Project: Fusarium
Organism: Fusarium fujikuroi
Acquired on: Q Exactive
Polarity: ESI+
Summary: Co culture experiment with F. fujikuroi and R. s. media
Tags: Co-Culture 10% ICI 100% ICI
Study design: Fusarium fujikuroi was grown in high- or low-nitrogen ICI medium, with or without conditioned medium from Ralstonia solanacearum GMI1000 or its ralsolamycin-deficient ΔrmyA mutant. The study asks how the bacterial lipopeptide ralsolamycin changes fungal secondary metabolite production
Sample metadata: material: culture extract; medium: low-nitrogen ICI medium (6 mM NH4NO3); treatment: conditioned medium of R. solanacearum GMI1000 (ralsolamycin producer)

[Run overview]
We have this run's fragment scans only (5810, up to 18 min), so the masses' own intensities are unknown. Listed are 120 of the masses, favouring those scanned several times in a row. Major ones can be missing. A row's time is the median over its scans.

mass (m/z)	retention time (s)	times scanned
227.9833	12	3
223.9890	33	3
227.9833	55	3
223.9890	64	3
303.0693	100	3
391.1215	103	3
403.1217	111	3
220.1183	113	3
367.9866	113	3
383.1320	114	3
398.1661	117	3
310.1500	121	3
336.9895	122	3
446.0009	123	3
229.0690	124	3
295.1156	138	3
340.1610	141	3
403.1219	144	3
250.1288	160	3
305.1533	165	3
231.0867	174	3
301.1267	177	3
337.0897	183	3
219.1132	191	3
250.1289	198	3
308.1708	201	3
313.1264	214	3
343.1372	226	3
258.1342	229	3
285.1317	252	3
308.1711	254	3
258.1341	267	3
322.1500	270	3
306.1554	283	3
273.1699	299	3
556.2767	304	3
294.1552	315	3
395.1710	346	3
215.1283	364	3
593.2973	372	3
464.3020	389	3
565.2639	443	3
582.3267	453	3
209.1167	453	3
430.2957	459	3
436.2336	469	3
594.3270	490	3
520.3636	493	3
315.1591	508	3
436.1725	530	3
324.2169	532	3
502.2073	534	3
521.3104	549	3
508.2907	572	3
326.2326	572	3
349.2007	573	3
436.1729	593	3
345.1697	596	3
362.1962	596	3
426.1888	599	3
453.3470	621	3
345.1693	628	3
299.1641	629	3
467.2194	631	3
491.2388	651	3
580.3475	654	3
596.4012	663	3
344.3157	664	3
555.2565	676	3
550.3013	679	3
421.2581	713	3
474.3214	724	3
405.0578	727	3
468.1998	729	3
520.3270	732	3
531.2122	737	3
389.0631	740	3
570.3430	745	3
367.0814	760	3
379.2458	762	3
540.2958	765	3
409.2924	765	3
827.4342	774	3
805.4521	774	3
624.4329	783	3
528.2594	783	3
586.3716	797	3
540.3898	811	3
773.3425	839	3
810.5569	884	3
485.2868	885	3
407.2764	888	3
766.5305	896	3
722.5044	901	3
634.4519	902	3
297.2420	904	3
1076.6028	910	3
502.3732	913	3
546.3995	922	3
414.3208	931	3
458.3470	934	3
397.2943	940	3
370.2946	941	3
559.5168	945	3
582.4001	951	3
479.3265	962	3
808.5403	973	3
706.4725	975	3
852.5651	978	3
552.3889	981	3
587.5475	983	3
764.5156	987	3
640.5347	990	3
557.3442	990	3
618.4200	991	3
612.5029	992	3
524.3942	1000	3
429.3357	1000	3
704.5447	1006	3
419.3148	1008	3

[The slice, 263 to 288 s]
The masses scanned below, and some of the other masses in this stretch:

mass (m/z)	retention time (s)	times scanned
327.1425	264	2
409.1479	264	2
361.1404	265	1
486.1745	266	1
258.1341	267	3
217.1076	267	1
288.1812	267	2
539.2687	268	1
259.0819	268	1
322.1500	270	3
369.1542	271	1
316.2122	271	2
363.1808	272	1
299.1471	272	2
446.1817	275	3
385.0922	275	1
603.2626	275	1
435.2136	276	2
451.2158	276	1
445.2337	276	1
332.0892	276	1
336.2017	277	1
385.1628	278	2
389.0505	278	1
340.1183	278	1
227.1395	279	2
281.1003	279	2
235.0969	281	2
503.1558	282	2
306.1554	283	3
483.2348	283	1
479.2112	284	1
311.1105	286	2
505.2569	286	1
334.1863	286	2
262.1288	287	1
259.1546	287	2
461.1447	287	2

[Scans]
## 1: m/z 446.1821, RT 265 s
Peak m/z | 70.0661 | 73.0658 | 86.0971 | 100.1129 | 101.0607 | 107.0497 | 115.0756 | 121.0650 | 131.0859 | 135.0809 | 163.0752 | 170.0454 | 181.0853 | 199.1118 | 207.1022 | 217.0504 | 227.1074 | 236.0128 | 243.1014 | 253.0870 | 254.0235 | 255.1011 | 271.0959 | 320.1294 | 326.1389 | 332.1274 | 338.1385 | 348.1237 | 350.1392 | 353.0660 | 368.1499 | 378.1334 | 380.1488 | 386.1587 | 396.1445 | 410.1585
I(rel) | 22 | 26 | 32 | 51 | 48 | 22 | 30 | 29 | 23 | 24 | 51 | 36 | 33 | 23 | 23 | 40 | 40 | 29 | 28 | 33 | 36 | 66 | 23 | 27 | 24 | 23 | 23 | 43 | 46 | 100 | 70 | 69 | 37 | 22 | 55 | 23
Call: Ion C23H28NO8+, likely [M+H]+ of C23H27NO8; structure open. This scan alone may not settle the call. Estimated probability 0.74.
Annotated peaks:
  70.0661 = C4H8N+
  73.0658 = C4H9O+
  86.0971 = C5H12N+
  100.1129 = C6H14N+
  101.0607 = C5H9O2+
  107.0497 = C7H7O+
  115.0756 = C6H11O2+
  131.0859 = C10H11+
  163.0752 = C10H11O2+
  170.0454 = C7H8NO4+
  199.1118 = C14H15O+
  207.1022 = C12H15O3+
  217.0504 = C12H9O4+
  227.1074 = C15H15O2+
  243.1014 = C15H15O3+
  253.0870 = C16H13O3+
  255.1011 = C16H15O3+
  271.0959 = C16H15O4+
  320.1294 = C20H18NO3+
  326.1389 = C19H20NO4+
  332.1274 = C21H18NO3+
  338.1385 = C20H20NO4+
  348.1237 = C21H18NO4+
  350.1392 = C21H20NO4+
  368.1499 = C21H22NO5+ (C2H6O3 lost)
  378.1334 = C22H20NO5+
  380.1488 = C22H22NO5+
  396.1445 = C22H22NO6+

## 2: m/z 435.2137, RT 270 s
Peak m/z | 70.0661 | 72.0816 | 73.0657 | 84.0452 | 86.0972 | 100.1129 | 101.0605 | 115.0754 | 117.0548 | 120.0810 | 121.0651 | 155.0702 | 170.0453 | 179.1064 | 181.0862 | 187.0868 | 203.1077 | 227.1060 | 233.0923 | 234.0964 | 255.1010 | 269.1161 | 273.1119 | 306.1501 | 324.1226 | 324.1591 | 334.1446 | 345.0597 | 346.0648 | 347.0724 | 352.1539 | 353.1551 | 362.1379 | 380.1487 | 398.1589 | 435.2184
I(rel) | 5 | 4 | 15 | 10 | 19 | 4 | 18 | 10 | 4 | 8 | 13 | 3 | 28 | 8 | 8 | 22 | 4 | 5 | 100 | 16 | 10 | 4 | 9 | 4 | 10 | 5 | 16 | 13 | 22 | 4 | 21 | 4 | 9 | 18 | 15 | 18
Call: Small ions: 120.0810 C8H10N+, 101.0605 C5H9O2+, 86.0972 C5H12N+, 84.0452 C4H6NO+, 73.0657 C4H9O+.

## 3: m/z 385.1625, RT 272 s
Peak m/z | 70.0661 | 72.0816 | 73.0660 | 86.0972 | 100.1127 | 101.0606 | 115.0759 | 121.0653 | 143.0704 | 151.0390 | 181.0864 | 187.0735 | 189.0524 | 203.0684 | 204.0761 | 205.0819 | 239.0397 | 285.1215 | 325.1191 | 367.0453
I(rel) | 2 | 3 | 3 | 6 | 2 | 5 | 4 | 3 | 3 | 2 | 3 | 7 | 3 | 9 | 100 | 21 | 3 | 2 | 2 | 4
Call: Tentative composition C20H26NaO6+. Estimated probability 0.81.
Annotated peaks:
  101.0606 = C5H9O2+
  115.0759 = C6H11O2+
  187.0735 = C10H12NaO2+
  203.0684 = C10H12NaO3+
  204.0761 = C10H13NaO3+•

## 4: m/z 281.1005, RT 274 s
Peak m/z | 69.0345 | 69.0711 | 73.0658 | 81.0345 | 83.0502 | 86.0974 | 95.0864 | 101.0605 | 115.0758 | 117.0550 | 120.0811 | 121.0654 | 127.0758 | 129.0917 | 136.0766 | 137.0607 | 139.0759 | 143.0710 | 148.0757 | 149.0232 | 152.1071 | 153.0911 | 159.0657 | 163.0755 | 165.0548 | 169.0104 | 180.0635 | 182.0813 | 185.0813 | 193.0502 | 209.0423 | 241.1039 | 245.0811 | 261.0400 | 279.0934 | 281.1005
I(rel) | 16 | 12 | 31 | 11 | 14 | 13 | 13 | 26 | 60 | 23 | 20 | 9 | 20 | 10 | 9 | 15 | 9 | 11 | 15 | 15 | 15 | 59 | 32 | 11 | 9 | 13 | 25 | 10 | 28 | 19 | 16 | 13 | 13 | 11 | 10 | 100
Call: Losses from the precursor: 2 H2O to 245.0811. Small ions: 143.0710 C7H11O3+, 137.0607 C8H9O2+, 136.0766 C8H10NO+, 129.0917 C7H13O2+, 127.0758 C7H11O2+, 120.0811 C8H10N+, 117.0550 C5H9O3+, 115.0758 C6H11O2+, 101.0605 C5H9O2+, 95.0864 C7H11+, 86.0974 C5H12N+, 83.0502 C5H7O+, 81.0345 C5H5O+, 73.0658 C4H9O+, 69.0345 C4H5O+.

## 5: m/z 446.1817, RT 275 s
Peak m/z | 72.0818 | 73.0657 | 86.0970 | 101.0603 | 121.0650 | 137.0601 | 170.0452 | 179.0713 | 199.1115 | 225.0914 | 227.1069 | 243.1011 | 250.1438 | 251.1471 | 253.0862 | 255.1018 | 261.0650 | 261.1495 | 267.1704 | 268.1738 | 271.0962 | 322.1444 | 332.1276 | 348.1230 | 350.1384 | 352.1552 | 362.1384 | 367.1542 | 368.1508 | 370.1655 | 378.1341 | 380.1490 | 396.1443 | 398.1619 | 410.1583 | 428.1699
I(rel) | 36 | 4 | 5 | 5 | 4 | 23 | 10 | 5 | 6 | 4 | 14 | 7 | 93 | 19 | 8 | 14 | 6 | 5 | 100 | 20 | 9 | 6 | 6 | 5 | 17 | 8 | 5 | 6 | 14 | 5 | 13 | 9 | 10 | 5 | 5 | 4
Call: Small ions: 86.0970 C5H12N+, 72.0818 C4H10N+.

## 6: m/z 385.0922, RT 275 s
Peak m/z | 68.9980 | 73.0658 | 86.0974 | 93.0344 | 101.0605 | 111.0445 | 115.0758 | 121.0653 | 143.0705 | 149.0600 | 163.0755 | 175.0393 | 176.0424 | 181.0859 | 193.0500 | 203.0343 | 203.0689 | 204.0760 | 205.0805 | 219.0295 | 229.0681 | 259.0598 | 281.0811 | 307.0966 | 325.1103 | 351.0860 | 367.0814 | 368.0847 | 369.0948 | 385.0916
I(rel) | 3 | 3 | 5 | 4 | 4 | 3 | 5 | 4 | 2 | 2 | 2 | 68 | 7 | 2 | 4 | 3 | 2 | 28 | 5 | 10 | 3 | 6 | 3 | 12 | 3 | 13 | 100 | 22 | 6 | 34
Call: Small ions: 115.0758 C6H11O2+, 86.0974 C5H12N+.

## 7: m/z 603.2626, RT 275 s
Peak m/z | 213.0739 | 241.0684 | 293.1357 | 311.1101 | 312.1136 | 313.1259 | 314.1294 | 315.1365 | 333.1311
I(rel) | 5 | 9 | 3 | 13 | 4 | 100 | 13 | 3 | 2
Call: Formula candidates: C26H44NaO14+ 0.23.

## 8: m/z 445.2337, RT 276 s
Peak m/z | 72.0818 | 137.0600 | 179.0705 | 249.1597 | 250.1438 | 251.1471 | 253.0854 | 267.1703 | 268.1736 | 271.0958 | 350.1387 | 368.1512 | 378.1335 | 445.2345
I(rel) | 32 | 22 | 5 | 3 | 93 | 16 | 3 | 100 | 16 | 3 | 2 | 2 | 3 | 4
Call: [M+H]+ of C24H32N2O6; best candidate, uncertain: JBIR-94, COc1cc(CCC(=O)NCCCCNC(=O)CCc2ccc(O)c(OC)c2)ccc1O. Estimated probability 0.69.
Chance of each structure for C24H32N2O6 [M+H]+:
  0.69 JBIR-94, COc1cc(CCC(=O)NCCCCNC(=O)CCc2ccc(O)c(OC)c2)ccc1O
  0.31 not listed
Annotated peaks:
  72.0818 = C4H10N+
  137.0600 = C8H9O2+
  179.0705 = C10H11O3+
  250.1438 = C14H20NO3+
  267.1703 = C14H23N2O3+
  445.2345 = C24H33N2O6+ precursor

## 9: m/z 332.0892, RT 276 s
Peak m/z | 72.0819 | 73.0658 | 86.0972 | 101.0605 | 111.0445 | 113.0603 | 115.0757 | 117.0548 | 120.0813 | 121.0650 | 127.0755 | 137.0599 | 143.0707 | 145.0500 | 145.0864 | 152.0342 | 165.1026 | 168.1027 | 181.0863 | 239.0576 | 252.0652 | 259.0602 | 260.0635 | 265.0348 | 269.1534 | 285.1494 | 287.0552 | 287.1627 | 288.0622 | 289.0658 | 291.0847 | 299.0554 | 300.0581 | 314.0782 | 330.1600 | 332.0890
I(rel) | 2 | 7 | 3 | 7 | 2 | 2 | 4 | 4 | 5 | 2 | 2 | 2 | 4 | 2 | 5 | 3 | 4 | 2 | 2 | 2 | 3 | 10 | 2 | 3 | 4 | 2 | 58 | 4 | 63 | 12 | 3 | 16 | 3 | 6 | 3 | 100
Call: Small ions: 143.0707 C7H11O3+, 120.0813 C8H10N+, 117.0548 C5H9O3+, 101.0605 C5H9O2+, 73.0658 C4H9O+. Formula candidates: C15H14N3O6+ 0.14.

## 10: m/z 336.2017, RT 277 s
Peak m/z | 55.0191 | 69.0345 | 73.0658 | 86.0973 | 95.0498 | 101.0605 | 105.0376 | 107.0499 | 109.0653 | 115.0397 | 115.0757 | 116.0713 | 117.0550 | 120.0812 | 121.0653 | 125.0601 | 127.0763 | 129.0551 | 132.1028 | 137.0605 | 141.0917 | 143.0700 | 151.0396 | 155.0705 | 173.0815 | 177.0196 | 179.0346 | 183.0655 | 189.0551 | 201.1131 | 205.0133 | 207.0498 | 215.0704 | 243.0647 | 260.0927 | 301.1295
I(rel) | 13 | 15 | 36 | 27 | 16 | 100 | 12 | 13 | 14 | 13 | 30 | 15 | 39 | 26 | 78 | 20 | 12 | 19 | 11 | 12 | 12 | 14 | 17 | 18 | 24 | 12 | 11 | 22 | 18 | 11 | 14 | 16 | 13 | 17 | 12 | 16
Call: Formula candidates: C15H30NO7+ 0.78. If C15H30NO7+: assigned ions: 207.0498 C7H11O7+, 201.1131 C10H17O4+, 183.0655 C9H11O4+, 179.0346 C9H7O4+, 173.0815 C8H13O4+, 155.0705 C8H11O3+, 151.0396 C8H7O3+, 143.0700 C7H11O3+, 141.0917 C8H13O2+, 137.0605 C8H9O2+, 129.0551 C6H9O3+, 127.0763 C7H11O2+, 125.0601 C7H9O2+, 117.0550 C5H9O3+, 115.0757 C6H11O2+, 115.0397 C5H7O3+, 109.0653 C7H9O+, 107.0499 C7H7O+, 101.0605 C5H9O2+, 95.0498 C6H7O+, 73.0658 C4H9O+, 69.0345 C4H5O+.

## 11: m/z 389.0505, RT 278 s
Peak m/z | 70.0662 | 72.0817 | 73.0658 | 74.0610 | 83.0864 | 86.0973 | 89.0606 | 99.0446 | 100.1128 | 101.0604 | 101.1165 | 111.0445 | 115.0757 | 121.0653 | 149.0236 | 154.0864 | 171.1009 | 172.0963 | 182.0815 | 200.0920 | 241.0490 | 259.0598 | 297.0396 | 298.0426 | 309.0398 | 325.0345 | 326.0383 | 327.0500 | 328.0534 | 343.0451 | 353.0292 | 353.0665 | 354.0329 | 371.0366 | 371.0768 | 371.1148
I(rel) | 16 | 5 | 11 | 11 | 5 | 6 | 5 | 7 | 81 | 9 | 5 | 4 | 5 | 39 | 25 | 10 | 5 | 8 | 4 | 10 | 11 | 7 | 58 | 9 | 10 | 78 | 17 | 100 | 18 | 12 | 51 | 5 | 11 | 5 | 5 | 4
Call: Losses from the precursor: CH2O2 to 343.0451, CH2O2 + H2O to 325.0345. Small ions: 101.0604 C5H9O2+, 100.1128 C6H14N+, 99.0446 C5H7O2+, 86.0973 C5H12N+, 83.0864 C6H11+, 74.0610 C3H8NO+, 73.0658 C4H9O+, 72.0817 C4H10N+, 70.0662 C4H8N+.

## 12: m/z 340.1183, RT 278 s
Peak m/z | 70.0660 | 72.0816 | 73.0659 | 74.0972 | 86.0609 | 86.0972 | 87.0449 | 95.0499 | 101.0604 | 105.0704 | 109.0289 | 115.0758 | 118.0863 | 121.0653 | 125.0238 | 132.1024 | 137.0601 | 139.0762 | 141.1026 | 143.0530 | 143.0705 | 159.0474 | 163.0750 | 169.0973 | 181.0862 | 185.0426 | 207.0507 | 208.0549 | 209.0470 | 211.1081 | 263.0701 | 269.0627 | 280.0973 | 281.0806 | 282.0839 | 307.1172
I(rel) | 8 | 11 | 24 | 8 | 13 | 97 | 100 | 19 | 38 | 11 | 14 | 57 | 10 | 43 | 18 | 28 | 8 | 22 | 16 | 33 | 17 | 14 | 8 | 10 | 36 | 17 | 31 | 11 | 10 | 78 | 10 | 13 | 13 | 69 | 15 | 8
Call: Losses from the precursor: C2H4O2 to 280.0973. Small ions: 132.1024 C6H14NO2+, 125.0238 C6H5O3+, 118.0863 C5H12NO2+, 115.0758 C6H11O2+, 109.0289 C6H5O2+, 105.0704 C8H9+, 101.0604 C5H9O2+, 95.0499 C6H7O+, 87.0449 C4H7O2+, 86.0972 C5H12N+, 86.0609 C4H8NO+, 74.0972 C4H12N+, 73.0659 C4H9O+, 72.0816 C4H10N+, 70.0660 C4H8N+. Formula candidates: C11H22N3O7S+ 0.18.

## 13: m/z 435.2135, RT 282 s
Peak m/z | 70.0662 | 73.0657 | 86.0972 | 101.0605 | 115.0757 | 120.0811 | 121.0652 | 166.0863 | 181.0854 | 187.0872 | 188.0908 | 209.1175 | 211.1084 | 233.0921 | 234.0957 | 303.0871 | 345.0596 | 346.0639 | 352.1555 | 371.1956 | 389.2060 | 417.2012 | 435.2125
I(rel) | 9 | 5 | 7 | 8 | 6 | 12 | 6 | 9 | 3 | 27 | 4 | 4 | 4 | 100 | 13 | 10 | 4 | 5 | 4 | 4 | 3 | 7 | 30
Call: Formula candidates: C22H31N2O7+ 0.57. Top candidate: [M+H]+ of C22H30N2O7. If C22H31N2O7+: fragments: 417.2012 C22H29N2O6+, 303.0871 C16H15O6+, 233.0921 C12H13N2O3+, 211.1084 C10H15N2O3+, 209.1175 C12H17O3+, 187.0872 C11H11N2O+, 166.0863 C9H12NO2+, 120.0811 C8H10N+, 115.0757 C6H11O2+, 101.0605 C5H9O2+, 86.0972 C5H12N+, 73.0657 C4H9O+, 70.0662 C4H8N+.

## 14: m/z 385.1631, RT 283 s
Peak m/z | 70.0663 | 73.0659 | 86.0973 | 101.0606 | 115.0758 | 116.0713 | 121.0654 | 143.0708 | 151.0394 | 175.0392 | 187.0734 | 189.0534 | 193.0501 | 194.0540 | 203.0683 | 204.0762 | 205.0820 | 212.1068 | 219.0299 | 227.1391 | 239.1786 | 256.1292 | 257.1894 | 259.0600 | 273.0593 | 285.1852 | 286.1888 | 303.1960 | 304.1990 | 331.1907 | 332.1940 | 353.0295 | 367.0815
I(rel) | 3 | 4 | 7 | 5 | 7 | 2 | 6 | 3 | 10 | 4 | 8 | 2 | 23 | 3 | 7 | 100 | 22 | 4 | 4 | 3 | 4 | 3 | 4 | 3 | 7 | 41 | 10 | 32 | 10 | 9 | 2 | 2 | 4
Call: Tentative composition C20H26NaO6+. This scan alone may not settle the call. Estimated probability 0.68.
Annotated peaks:
  101.0606 = C5H9O2+
  115.0758 = C6H11O2+
  151.0394 = C8H7O3+
  187.0734 = C10H12NaO2+
  193.0501 = C10H9O4+
  203.0683 = C10H12NaO3+
  204.0762 = C10H13NaO3+•

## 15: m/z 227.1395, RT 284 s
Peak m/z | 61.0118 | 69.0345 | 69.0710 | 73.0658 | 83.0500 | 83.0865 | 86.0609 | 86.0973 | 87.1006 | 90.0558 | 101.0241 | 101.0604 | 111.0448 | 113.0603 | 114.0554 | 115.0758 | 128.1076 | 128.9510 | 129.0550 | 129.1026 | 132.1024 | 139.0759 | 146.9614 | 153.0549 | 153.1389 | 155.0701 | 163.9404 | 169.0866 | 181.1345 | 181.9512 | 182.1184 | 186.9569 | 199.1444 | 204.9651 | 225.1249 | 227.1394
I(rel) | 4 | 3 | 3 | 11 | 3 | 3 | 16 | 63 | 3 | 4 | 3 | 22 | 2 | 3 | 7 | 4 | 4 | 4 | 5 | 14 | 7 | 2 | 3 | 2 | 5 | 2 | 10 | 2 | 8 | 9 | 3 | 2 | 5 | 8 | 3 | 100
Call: Ion C11H19N2O3+, likely [M+H]+ of C11H18N2O3; structure open. Estimated probability 0.94.
Annotated peaks:
  69.0345 = C4H5O+
  69.0710 = C5H9+
  73.0658 = C4H9O+
  83.0500 = C5H7O+
  83.0865 = C6H11+
  86.0609 = C4H8NO+
  86.0973 = C5H12N+
  90.0558 = C3H8NO2+
  101.0241 = C4H5O3+
  101.0604 = C5H9O2+
  113.0603 = C6H9O2+
  114.0554 = C5H8NO2+
  115.0758 = C6H11O2+
  128.1076 = C7H14NO+ (C4H5NO2 lost)
  129.0550 = C6H9O3+ (C5H10N2 lost)
  129.1026 = C6H13N2O+ (C5H6O2 lost)
  132.1024 = C6H14NO2+ (C5H5NO lost)
  153.1389 = C9H17N2+ (C2H2O3 lost)
  181.1345 = C10H17N2O+ (CH2O2 lost)
  182.1184 = C10H16NO2+ (CH3NO lost)
  199.1444 = C10H19N2O2+ (CO lost)
  227.1394 = C11H19N2O3+ precursor

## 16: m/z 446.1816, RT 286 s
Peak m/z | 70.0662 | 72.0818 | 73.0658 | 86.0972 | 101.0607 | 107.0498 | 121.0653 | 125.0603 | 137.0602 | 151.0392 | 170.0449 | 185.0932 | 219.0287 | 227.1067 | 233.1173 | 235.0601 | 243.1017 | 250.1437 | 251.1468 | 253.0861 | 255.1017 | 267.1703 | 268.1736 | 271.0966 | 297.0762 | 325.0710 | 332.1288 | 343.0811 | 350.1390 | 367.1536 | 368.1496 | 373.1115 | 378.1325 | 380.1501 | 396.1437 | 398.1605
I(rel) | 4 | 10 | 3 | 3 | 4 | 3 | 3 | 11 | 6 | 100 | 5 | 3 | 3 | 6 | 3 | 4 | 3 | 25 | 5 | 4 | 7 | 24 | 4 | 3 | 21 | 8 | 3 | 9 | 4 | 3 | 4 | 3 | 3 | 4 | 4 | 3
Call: Tentative composition C23H28NO8+. This scan alone may not settle the call. Estimated probability 0.70.
Annotated peaks:
  70.0662 = C4H8N+
  72.0818 = C4H10N+
  101.0607 = C5H9O2+
  125.0603 = C7H9O2+
  137.0602 = C8H9O2+
  151.0392 = C8H7O3+
  170.0449 = C7H8NO4+
  227.1067 = C15H15O2+
  235.0601 = C12H11O5+
  250.1437 = C14H20NO3+
  255.1017 = C16H15O3+
  297.0762 = C17H13O5+
  343.0811 = C18H15O7+
  368.1496 = C21H22NO5+ (C2H6O3 lost)

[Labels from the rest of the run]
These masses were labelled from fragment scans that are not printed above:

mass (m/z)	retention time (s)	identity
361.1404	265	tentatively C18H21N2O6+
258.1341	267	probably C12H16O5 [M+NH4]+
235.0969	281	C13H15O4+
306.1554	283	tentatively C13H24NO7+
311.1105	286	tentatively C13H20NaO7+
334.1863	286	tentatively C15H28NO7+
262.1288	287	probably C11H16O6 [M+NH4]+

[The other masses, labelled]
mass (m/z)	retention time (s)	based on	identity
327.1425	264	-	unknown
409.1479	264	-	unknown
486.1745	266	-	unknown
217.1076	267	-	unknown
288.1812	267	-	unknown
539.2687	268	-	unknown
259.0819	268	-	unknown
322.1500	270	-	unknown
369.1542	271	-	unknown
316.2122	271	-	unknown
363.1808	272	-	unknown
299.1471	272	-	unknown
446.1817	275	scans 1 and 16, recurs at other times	probably C23H27NO8 [M+H]+ (perhaps background, or a peak's tail)
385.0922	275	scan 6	unknown
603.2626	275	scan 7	unknown
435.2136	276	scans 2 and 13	unknown
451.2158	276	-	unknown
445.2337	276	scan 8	tentatively JBIR-94, C24H32N2O6 [M+H]+
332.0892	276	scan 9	unknown
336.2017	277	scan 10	unknown
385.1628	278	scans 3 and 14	tentatively C20H26NaO6+
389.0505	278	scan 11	unknown
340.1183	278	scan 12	unknown
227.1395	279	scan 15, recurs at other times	probably C11H18N2O3 [M+H]+ (perhaps background, or a peak's tail)
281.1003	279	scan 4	unknown
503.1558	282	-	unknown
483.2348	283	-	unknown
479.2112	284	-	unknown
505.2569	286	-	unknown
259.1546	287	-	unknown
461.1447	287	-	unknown